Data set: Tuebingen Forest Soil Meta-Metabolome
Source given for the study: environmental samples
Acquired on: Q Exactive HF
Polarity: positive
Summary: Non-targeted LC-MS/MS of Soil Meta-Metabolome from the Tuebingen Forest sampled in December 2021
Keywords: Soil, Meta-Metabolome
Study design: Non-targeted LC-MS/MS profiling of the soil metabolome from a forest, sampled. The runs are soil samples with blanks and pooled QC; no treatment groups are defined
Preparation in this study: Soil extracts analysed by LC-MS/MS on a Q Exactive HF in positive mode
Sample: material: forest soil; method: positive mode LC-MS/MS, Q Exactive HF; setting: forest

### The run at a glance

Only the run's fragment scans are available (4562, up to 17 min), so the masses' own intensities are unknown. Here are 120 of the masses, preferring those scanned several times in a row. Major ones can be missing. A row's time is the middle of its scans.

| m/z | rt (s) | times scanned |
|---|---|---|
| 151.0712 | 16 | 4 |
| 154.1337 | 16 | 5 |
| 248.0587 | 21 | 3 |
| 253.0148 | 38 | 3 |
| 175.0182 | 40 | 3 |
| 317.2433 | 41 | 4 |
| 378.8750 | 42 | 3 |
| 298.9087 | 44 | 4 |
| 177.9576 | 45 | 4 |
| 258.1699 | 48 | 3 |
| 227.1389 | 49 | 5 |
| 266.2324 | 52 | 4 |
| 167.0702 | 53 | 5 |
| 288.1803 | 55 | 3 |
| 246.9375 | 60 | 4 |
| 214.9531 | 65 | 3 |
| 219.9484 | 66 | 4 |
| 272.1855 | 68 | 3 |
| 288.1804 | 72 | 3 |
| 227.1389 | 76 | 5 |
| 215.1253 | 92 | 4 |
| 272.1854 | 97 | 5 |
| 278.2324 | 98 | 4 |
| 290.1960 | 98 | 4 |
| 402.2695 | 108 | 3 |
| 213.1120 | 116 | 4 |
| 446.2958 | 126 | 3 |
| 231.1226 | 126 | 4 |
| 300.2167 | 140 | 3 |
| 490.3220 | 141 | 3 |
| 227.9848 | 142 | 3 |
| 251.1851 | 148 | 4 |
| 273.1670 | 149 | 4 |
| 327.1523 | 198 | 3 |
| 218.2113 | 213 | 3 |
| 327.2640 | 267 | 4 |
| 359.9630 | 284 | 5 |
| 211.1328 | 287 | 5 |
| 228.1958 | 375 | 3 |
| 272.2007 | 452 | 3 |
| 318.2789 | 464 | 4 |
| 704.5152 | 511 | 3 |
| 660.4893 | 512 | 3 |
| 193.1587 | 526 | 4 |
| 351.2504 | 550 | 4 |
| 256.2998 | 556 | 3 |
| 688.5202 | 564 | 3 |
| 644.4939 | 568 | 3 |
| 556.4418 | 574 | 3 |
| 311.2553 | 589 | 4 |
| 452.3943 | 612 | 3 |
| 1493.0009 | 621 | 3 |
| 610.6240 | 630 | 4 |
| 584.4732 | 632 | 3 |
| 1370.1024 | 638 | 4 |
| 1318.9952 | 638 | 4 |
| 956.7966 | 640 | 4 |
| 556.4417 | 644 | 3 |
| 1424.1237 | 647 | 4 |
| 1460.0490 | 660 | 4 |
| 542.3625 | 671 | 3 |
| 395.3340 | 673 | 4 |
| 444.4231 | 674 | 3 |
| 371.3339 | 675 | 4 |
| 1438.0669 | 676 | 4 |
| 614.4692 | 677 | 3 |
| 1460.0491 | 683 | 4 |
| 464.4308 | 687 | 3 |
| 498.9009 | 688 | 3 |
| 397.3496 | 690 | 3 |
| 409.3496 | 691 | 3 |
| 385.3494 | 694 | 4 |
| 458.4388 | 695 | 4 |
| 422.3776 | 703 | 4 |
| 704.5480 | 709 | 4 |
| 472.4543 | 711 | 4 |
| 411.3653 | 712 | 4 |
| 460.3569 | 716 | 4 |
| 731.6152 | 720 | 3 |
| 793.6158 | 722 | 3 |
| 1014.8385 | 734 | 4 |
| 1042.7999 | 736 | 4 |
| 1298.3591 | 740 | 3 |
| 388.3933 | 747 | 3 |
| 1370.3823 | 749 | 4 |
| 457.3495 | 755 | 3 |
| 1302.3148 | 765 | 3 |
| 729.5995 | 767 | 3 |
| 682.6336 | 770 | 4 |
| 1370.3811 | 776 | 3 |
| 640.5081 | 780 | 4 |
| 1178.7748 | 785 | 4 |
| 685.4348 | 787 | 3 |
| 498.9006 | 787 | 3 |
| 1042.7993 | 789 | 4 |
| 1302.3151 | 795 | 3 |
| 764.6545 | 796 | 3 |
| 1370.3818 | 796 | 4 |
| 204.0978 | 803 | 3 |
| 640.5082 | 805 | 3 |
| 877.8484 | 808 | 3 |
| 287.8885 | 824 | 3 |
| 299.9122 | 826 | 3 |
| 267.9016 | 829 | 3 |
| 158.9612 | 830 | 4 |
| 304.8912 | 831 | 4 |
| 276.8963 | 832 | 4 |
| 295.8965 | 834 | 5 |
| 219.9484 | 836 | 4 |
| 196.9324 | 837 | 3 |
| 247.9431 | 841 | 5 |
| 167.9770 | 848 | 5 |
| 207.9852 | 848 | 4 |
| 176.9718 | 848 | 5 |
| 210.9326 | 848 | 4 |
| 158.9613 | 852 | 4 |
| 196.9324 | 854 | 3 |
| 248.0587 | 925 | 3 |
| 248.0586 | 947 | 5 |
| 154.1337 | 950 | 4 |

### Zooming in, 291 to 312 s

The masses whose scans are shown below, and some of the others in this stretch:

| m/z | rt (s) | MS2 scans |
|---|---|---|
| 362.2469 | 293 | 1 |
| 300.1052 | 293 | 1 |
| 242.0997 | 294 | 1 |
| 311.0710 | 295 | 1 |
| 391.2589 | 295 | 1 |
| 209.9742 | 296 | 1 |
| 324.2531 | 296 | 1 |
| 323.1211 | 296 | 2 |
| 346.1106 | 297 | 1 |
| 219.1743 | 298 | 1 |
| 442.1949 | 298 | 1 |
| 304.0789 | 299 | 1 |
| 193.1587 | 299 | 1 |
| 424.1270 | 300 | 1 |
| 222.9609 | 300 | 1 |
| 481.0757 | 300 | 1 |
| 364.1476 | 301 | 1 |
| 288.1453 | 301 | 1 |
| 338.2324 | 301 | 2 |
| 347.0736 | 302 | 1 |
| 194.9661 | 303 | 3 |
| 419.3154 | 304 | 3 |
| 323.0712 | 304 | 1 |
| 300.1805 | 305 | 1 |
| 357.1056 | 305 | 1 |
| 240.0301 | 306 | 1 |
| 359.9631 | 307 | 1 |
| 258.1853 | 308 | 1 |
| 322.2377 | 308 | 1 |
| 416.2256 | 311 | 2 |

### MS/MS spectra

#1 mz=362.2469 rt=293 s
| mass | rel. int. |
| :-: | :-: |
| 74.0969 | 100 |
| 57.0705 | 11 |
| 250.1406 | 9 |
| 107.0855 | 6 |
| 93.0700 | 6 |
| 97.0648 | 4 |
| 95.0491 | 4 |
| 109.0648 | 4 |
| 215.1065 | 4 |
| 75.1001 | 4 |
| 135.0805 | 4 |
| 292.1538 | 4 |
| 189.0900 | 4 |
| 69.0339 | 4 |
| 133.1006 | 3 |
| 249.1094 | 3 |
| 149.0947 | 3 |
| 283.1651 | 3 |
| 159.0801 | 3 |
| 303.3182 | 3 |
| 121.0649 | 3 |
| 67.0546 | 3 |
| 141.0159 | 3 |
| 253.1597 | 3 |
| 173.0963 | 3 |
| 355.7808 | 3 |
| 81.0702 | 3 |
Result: Low-mass fragments fit 107.0855 C8H11+, 93.0700 C7H9+, 74.0969 C4H12N+, 57.0705 C4H9+. Candidate ion formulas, none certain: C25H32NO+, score 0.44.

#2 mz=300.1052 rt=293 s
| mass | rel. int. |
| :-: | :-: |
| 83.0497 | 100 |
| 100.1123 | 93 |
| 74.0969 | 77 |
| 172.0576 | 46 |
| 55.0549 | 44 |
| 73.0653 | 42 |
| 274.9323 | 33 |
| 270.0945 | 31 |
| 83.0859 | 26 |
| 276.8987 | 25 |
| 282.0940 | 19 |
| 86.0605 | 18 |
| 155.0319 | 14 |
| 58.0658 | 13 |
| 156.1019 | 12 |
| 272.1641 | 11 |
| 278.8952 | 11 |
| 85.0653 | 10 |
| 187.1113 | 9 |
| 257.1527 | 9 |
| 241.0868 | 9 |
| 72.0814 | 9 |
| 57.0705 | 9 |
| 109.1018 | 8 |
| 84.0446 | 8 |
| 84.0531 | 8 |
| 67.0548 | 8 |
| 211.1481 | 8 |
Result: Candidate ion formulas, none certain: C17H18NO2S+, score 0.53; C11H19NNaO7+, score 0.27. The first would be C17H17NO2S as [M+H]+. Under C17H18NO2S+: fragments: 109.1018 C8H13+, 86.0605 C4H8NO+, 85.0653 C5H9O+, 84.0446 C4H6NO+, 83.0859 C6H11+, 83.0497 C5H7O+, 73.0653 C4H9O+, 72.0814 C4H10N+, 67.0548 C5H7+, 58.0658 C3H8N+, 57.0705 C4H9+, 55.0549 C4H7+.

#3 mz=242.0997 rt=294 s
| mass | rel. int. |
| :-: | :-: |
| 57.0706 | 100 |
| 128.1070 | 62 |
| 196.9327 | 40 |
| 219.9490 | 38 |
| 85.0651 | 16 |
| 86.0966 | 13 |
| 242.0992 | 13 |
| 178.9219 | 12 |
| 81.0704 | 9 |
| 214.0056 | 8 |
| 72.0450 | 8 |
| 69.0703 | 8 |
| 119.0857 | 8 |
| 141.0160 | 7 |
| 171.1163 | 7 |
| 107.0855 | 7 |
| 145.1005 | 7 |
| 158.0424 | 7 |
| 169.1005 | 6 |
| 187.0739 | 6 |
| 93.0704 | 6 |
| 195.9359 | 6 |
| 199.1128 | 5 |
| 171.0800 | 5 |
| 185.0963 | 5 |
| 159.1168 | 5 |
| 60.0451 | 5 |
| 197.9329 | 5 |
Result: Low-mass fragments fit 128.1070 C7H14NO+, 86.0966 C5H12N+, 85.0651 C5H9O+, 81.0704 C6H9+, 72.0450 C3H6NO+, 69.0703 C5H9+.

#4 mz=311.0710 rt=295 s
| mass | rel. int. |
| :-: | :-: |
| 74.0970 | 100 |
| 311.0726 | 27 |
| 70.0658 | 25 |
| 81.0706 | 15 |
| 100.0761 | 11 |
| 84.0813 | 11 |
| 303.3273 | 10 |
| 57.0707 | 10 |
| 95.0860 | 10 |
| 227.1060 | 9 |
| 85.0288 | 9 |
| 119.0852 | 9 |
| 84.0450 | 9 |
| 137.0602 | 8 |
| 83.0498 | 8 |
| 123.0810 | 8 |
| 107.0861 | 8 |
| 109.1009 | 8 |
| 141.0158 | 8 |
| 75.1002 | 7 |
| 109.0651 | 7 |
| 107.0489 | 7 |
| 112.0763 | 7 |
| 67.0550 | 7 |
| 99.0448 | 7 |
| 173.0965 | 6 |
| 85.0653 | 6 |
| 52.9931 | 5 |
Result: Low-mass fragments fit 137.0602 C8H9O2+, 123.0810 C8H11O+, 112.0763 C6H10NO+, 109.0651 C7H9O+, 107.0861 C8H11+, 100.0761 C5H10NO+, 99.0448 C5H7O2+, 95.0860 C7H11+, 85.0653 C5H9O+, 85.0288 C4H5O2+, 84.0813 C5H10N+, 84.0450 C4H6NO+, 83.0498 C5H7O+, 74.0970 C4H12N+, 70.0658 C4H8N+.

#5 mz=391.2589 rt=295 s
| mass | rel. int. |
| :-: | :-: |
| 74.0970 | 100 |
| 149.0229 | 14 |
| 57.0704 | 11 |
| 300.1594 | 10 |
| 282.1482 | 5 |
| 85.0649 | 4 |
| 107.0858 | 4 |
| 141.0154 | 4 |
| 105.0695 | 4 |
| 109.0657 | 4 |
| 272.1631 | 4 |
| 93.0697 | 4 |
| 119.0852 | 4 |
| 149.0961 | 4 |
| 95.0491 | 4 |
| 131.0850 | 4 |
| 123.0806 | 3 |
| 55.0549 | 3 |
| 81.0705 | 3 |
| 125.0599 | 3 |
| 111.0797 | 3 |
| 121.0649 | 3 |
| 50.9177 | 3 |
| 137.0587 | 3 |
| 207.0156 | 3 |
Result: Ion formula probably C22H35N2O4+.
Peak formulas, by exact mass: m/z 57.0704 C4H9+; m/z 74.0970 C4H12N+; m/z 85.0649 C5H9O+; m/z 105.0695 C8H9+; m/z 107.0858 C8H11+; m/z 109.0657 C7H9O+; m/z 149.0229 C8H5O3+

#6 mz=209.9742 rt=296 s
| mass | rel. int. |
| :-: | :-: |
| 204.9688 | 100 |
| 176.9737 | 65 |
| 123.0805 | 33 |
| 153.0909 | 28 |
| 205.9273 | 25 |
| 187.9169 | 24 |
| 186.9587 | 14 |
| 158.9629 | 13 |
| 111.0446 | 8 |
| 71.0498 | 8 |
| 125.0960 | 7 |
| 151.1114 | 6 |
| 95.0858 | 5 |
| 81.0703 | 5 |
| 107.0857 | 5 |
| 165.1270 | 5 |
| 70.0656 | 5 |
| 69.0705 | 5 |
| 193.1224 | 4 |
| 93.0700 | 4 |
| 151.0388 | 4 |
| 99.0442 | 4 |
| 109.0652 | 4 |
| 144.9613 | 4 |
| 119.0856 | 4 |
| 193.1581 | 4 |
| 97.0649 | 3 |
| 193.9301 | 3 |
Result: Not annotated.

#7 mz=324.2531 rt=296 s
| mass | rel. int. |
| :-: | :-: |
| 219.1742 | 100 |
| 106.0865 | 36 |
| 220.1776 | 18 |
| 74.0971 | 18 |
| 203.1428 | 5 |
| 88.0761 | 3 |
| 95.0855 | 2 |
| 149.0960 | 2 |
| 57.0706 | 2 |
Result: C19H34NO3+; most likely C19H33NO3 as [M+H]+. No structure assigned. Class: Benzene and substituted derivatives.
Structure candidates for C19H33NO3 [M+H]+, most likely first: 4-[[bis(2-hydroxyethyl)amino]methyl]-2,6-ditert-butylphenol, CC(C)(C)c1cc(CN(CCO)CCO)cc(C(C)(C)C)c1O, p=47%; other, p=53%
Peak formulas, by exact mass: m/z 74.0971 C4H12N+; m/z 106.0865 C4H12NO2+; m/z 219.1742 C15H23O+

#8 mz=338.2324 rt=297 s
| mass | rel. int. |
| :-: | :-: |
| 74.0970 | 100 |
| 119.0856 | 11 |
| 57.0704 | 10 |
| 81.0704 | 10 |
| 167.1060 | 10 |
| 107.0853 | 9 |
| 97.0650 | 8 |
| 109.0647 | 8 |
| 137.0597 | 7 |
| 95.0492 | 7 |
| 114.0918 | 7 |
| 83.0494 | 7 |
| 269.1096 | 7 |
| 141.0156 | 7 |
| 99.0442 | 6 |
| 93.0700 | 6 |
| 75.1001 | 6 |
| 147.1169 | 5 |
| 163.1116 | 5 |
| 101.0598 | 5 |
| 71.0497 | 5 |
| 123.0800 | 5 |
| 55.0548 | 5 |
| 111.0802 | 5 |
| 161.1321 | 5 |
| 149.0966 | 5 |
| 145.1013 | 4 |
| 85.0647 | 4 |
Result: Ion formula probably C19H32NO4+.
Peak formulas, by exact mass: m/z 55.0548 C4H7+; m/z 57.0704 C4H9+; m/z 71.0497 C4H7O+; m/z 74.0970 C4H12N+; m/z 81.0704 C6H9+; m/z 83.0494 C5H7O+; m/z 93.0700 C7H9+; m/z 95.0492 C6H7O+; m/z 97.0650 C6H9O+; m/z 99.0442 C5H7O2+; m/z 101.0598 C5H9O2+; m/z 107.0853 C8H11+; m/z 109.0647 C7H9O+; m/z 111.0802 C7H11O+; m/z 114.0918 C6H12NO+; m/z 119.0856 C9H11+; m/z 123.0800 C8H11O+; m/z 137.0597 C8H9O2+; m/z 145.1013 C11H13+; m/z 147.1169 C11H15+; m/z 149.0966 C10H13O+; m/z 161.1321 C12H17+; m/z 163.1116 C11H15O+

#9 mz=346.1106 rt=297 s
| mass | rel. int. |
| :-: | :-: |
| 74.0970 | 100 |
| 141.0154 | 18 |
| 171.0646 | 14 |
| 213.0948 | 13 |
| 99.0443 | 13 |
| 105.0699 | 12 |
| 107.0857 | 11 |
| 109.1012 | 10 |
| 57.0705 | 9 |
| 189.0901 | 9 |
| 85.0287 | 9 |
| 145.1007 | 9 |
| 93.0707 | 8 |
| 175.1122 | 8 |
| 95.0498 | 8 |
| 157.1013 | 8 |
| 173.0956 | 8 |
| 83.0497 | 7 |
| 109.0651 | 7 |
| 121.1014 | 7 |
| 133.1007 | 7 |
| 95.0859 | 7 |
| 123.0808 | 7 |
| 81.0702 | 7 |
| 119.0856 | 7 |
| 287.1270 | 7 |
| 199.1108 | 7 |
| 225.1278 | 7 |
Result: Low-mass fragments fit 157.1013 C12H13+, 123.0808 C8H11O+, 121.1014 C9H13+, 119.0856 C9H11+, 109.1012 C8H13+, 109.0651 C7H9O+, 107.0857 C8H11+, 105.0699 C8H9+, 99.0443 C5H7O2+, 95.0859 C7H11+, 95.0498 C6H7O+, 85.0287 C4H5O2+, 83.0497 C5H7O+, 81.0702 C6H9+, 74.0970 C4H12N+. Candidate ion formulas, none certain: C18H20NO4S+, score 0.41.

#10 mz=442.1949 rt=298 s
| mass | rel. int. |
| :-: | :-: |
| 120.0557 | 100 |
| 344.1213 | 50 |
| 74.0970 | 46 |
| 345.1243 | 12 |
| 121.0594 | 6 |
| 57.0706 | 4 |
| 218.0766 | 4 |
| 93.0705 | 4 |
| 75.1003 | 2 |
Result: Low-mass fragments fit 120.0557 C6H6N3+, 74.0970 C4H12N+.

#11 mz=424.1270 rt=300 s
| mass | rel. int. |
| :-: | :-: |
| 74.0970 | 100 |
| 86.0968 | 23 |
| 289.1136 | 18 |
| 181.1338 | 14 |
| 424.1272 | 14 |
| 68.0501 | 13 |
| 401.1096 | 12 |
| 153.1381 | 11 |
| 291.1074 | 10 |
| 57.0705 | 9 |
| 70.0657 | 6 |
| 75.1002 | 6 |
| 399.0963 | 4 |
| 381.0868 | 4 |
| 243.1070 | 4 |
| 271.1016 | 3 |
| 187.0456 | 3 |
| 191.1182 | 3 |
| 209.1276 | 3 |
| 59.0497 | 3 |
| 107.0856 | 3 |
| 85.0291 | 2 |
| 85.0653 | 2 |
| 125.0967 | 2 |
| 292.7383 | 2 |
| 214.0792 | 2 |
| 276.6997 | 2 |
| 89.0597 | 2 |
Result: Low-mass fragments fit 86.0968 C5H12N+, 74.0970 C4H12N+, 70.0657 C4H8N+, 68.0501 C4H6N+, 57.0705 C4H9+.

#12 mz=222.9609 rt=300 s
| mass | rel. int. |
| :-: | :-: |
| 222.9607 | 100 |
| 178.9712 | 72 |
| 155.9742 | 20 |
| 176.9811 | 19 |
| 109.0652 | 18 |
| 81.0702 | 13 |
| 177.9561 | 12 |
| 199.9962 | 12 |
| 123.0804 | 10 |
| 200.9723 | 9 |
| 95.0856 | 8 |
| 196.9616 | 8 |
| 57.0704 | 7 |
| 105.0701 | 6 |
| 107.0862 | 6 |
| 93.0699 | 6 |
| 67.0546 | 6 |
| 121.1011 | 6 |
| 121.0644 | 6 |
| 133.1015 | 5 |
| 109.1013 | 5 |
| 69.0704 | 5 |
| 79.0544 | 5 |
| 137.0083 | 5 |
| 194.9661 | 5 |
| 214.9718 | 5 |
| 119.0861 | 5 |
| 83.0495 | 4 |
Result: Mass differences fit CO2 to 178.9712.

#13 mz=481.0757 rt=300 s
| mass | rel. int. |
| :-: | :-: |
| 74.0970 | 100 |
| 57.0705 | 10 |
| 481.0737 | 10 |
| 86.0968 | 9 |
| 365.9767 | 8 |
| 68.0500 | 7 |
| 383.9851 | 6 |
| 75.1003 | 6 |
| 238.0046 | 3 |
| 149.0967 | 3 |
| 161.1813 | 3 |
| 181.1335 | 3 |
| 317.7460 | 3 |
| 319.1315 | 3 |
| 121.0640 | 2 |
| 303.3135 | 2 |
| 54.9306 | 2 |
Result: Low-mass fragments fit 86.0968 C5H12N+, 74.0970 C4H12N+, 68.0500 C4H6N+.

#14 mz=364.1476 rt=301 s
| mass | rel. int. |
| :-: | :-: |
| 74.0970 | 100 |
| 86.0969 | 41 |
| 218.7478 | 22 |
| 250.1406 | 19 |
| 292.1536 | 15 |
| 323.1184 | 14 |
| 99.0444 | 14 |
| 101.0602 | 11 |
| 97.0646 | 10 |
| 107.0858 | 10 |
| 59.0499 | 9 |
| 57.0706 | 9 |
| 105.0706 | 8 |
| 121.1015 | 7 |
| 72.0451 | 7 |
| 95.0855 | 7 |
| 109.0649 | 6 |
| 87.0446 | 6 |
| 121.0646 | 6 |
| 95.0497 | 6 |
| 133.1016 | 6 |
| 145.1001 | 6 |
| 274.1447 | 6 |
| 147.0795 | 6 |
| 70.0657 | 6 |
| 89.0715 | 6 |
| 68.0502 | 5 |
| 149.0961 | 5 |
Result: Low-mass fragments fit 149.0961 C10H13O+, 133.1016 C10H13+, 121.1015 C9H13+, 109.0649 C7H9O+, 107.0858 C8H11+, 105.0706 C8H9+, 101.0602 C5H9O2+, 99.0444 C5H7O2+, 97.0646 C6H9O+, 95.0855 C7H11+, 95.0497 C6H7O+, 89.0715 C3H9N2O+, 87.0446 C4H7O2+, 86.0969 C5H12N+, 74.0970 C4H12N+, 72.0451 C3H6NO+, 70.0657 C4H8N+.

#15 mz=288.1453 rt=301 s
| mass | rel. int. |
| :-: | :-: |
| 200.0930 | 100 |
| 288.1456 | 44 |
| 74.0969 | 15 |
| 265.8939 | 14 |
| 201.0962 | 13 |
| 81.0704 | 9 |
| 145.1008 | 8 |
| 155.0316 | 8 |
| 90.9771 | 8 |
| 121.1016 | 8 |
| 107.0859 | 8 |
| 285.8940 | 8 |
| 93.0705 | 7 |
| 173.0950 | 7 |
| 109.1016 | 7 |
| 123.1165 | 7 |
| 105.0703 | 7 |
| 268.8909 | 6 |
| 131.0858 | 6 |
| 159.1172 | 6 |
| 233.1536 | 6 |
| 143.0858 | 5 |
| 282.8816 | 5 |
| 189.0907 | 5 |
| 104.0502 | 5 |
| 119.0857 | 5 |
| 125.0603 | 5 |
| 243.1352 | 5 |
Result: Low-mass fragments fit 121.1016 C9H13+, 109.1016 C8H13+, 107.0859 C8H11+, 105.0703 C8H9+, 93.0705 C7H9+, 81.0704 C6H9+, 74.0969 C4H12N+.

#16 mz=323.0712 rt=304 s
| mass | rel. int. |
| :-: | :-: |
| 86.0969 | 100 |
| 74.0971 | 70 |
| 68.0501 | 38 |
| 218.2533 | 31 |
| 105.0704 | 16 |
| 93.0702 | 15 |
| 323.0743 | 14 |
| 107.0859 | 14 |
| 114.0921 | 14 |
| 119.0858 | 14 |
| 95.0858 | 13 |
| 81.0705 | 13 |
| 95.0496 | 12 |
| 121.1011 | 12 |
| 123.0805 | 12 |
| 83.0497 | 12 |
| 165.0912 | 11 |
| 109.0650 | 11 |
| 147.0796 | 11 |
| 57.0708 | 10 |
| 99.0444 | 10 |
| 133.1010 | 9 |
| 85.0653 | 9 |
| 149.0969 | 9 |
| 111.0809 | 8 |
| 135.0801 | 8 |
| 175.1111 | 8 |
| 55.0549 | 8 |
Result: Low-mass fragments fit 149.0969 C10H13O+, 123.0805 C8H11O+, 121.1011 C9H13+, 119.0858 C9H11+, 114.0921 C6H12NO+, 111.0809 C7H11O+, 109.0650 C7H9O+, 107.0859 C8H11+, 105.0704 C8H9+, 99.0444 C5H7O2+, 95.0858 C7H11+, 95.0496 C6H7O+, 93.0702 C7H9+, 86.0969 C5H12N+, 85.0653 C5H9O+, 83.0497 C5H7O+, 81.0705 C6H9+, 74.0971 C4H12N+, 68.0501 C4H6N+. Candidate ion formulas, none certain: C10H15N2O10+, score 0.11.

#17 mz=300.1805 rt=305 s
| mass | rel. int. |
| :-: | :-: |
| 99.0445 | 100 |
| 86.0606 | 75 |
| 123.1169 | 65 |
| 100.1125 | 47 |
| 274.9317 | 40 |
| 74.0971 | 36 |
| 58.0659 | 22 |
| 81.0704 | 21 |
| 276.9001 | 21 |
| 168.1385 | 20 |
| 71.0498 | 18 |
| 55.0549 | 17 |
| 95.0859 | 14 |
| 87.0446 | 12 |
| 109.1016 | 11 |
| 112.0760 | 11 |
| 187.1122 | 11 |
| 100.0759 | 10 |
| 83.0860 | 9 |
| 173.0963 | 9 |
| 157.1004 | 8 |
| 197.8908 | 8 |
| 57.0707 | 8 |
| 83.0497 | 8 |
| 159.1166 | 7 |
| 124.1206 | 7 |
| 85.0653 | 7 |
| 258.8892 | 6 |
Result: Ion formula C15H26NO5+; adduct and structure open.
Peak formulas, by exact mass: m/z 55.0549 C4H7+; m/z 57.0707 C4H9+; m/z 71.0498 C4H7O+; m/z 81.0704 C6H9+; m/z 83.0497 C5H7O+; m/z 83.0860 C6H11+; m/z 85.0653 C5H9O+; m/z 87.0446 C4H7O2+; m/z 95.0859 C7H11+; m/z 99.0445 C5H7O2+; m/z 109.1016 C8H13+; m/z 123.1169 C9H15+; m/z 159.1166 C12H15+; m/z 168.1385 C10H18NO+; m/z 173.0963 C12H13O+; m/z 187.1122 C13H15O+

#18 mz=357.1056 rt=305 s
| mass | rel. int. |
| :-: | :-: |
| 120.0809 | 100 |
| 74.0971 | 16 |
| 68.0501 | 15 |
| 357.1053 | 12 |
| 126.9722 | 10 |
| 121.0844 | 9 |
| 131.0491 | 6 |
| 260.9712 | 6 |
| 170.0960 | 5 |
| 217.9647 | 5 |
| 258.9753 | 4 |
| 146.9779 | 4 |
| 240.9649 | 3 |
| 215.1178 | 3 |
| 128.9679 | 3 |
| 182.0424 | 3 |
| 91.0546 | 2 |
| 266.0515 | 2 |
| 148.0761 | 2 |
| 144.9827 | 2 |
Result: Low-mass fragments fit 131.0491 C9H7O+, 120.0809 C8H10N+, 74.0971 C4H12N+, 68.0501 C4H6N+. Candidate ion formulas, none certain: C16H16F3N2O4+, score 0.09.

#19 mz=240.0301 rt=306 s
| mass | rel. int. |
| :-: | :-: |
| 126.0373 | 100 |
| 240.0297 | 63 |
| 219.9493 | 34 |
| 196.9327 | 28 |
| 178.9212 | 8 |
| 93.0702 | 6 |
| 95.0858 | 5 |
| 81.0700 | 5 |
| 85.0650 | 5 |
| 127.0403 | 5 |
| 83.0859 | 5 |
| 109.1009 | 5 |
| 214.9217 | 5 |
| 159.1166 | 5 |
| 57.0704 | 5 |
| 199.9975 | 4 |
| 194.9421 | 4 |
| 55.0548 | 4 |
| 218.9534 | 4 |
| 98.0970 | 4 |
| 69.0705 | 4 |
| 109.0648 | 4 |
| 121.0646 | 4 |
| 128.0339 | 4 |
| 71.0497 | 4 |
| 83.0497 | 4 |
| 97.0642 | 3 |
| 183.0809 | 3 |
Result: Unknown.

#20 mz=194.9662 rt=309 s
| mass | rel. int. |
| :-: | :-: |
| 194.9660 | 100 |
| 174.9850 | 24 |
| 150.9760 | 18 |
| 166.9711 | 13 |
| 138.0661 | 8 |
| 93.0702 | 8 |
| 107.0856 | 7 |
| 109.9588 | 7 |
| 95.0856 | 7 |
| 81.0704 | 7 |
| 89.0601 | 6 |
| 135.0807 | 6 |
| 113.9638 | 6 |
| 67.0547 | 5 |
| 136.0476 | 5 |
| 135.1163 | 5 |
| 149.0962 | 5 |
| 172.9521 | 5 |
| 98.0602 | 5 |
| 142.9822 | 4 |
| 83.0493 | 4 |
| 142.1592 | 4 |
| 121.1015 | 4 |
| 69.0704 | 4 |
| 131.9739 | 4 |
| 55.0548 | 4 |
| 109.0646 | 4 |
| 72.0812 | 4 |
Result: Mass differences fit CO to 166.9711, CO2 to 150.9760.

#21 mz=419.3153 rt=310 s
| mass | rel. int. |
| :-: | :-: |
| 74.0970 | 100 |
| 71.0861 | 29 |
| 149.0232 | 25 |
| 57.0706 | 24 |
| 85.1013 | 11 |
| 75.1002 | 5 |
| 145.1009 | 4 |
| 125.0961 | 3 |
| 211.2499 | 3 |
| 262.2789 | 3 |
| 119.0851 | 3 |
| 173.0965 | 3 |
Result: Ion formula C26H43O4+; adduct and structure open. Some main peaks are unassigned, so the spectrum may be mixed.

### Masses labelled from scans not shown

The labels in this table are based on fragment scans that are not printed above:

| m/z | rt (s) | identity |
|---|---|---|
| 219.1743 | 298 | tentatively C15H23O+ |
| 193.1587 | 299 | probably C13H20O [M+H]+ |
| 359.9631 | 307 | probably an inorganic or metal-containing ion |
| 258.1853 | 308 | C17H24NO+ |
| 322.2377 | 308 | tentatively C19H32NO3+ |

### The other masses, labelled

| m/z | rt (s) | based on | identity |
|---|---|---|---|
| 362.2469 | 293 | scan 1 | unassigned |
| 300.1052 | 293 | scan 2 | unassigned |
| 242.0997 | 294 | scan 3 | unassigned |
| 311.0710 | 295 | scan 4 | unassigned |
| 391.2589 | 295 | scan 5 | tentatively C22H35N2O4+ |
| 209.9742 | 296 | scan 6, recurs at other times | unassigned (perhaps background, or a peak's tail) |
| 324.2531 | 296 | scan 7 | probably C19H33NO3 [M+H]+ |
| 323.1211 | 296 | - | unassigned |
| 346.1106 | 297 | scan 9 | unassigned |
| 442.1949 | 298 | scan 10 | unassigned |
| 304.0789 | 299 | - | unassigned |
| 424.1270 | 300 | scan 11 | unassigned |
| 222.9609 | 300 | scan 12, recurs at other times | unassigned (perhaps background, or a peak's tail) |
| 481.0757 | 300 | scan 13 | unassigned |
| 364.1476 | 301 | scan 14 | unassigned |
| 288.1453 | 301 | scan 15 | unassigned |
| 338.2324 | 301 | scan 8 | tentatively C19H32NO4+ |
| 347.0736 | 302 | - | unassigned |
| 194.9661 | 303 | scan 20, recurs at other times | unassigned (perhaps background, or a peak's tail) |
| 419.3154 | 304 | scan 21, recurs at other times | probably C26H43O4+ (the spectrum may be mixed) (perhaps background, or a peak's tail) |
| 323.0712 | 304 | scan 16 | unassigned |
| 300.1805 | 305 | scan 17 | C15H26NO5+ |
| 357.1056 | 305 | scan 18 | unassigned |
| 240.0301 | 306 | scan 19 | unassigned |
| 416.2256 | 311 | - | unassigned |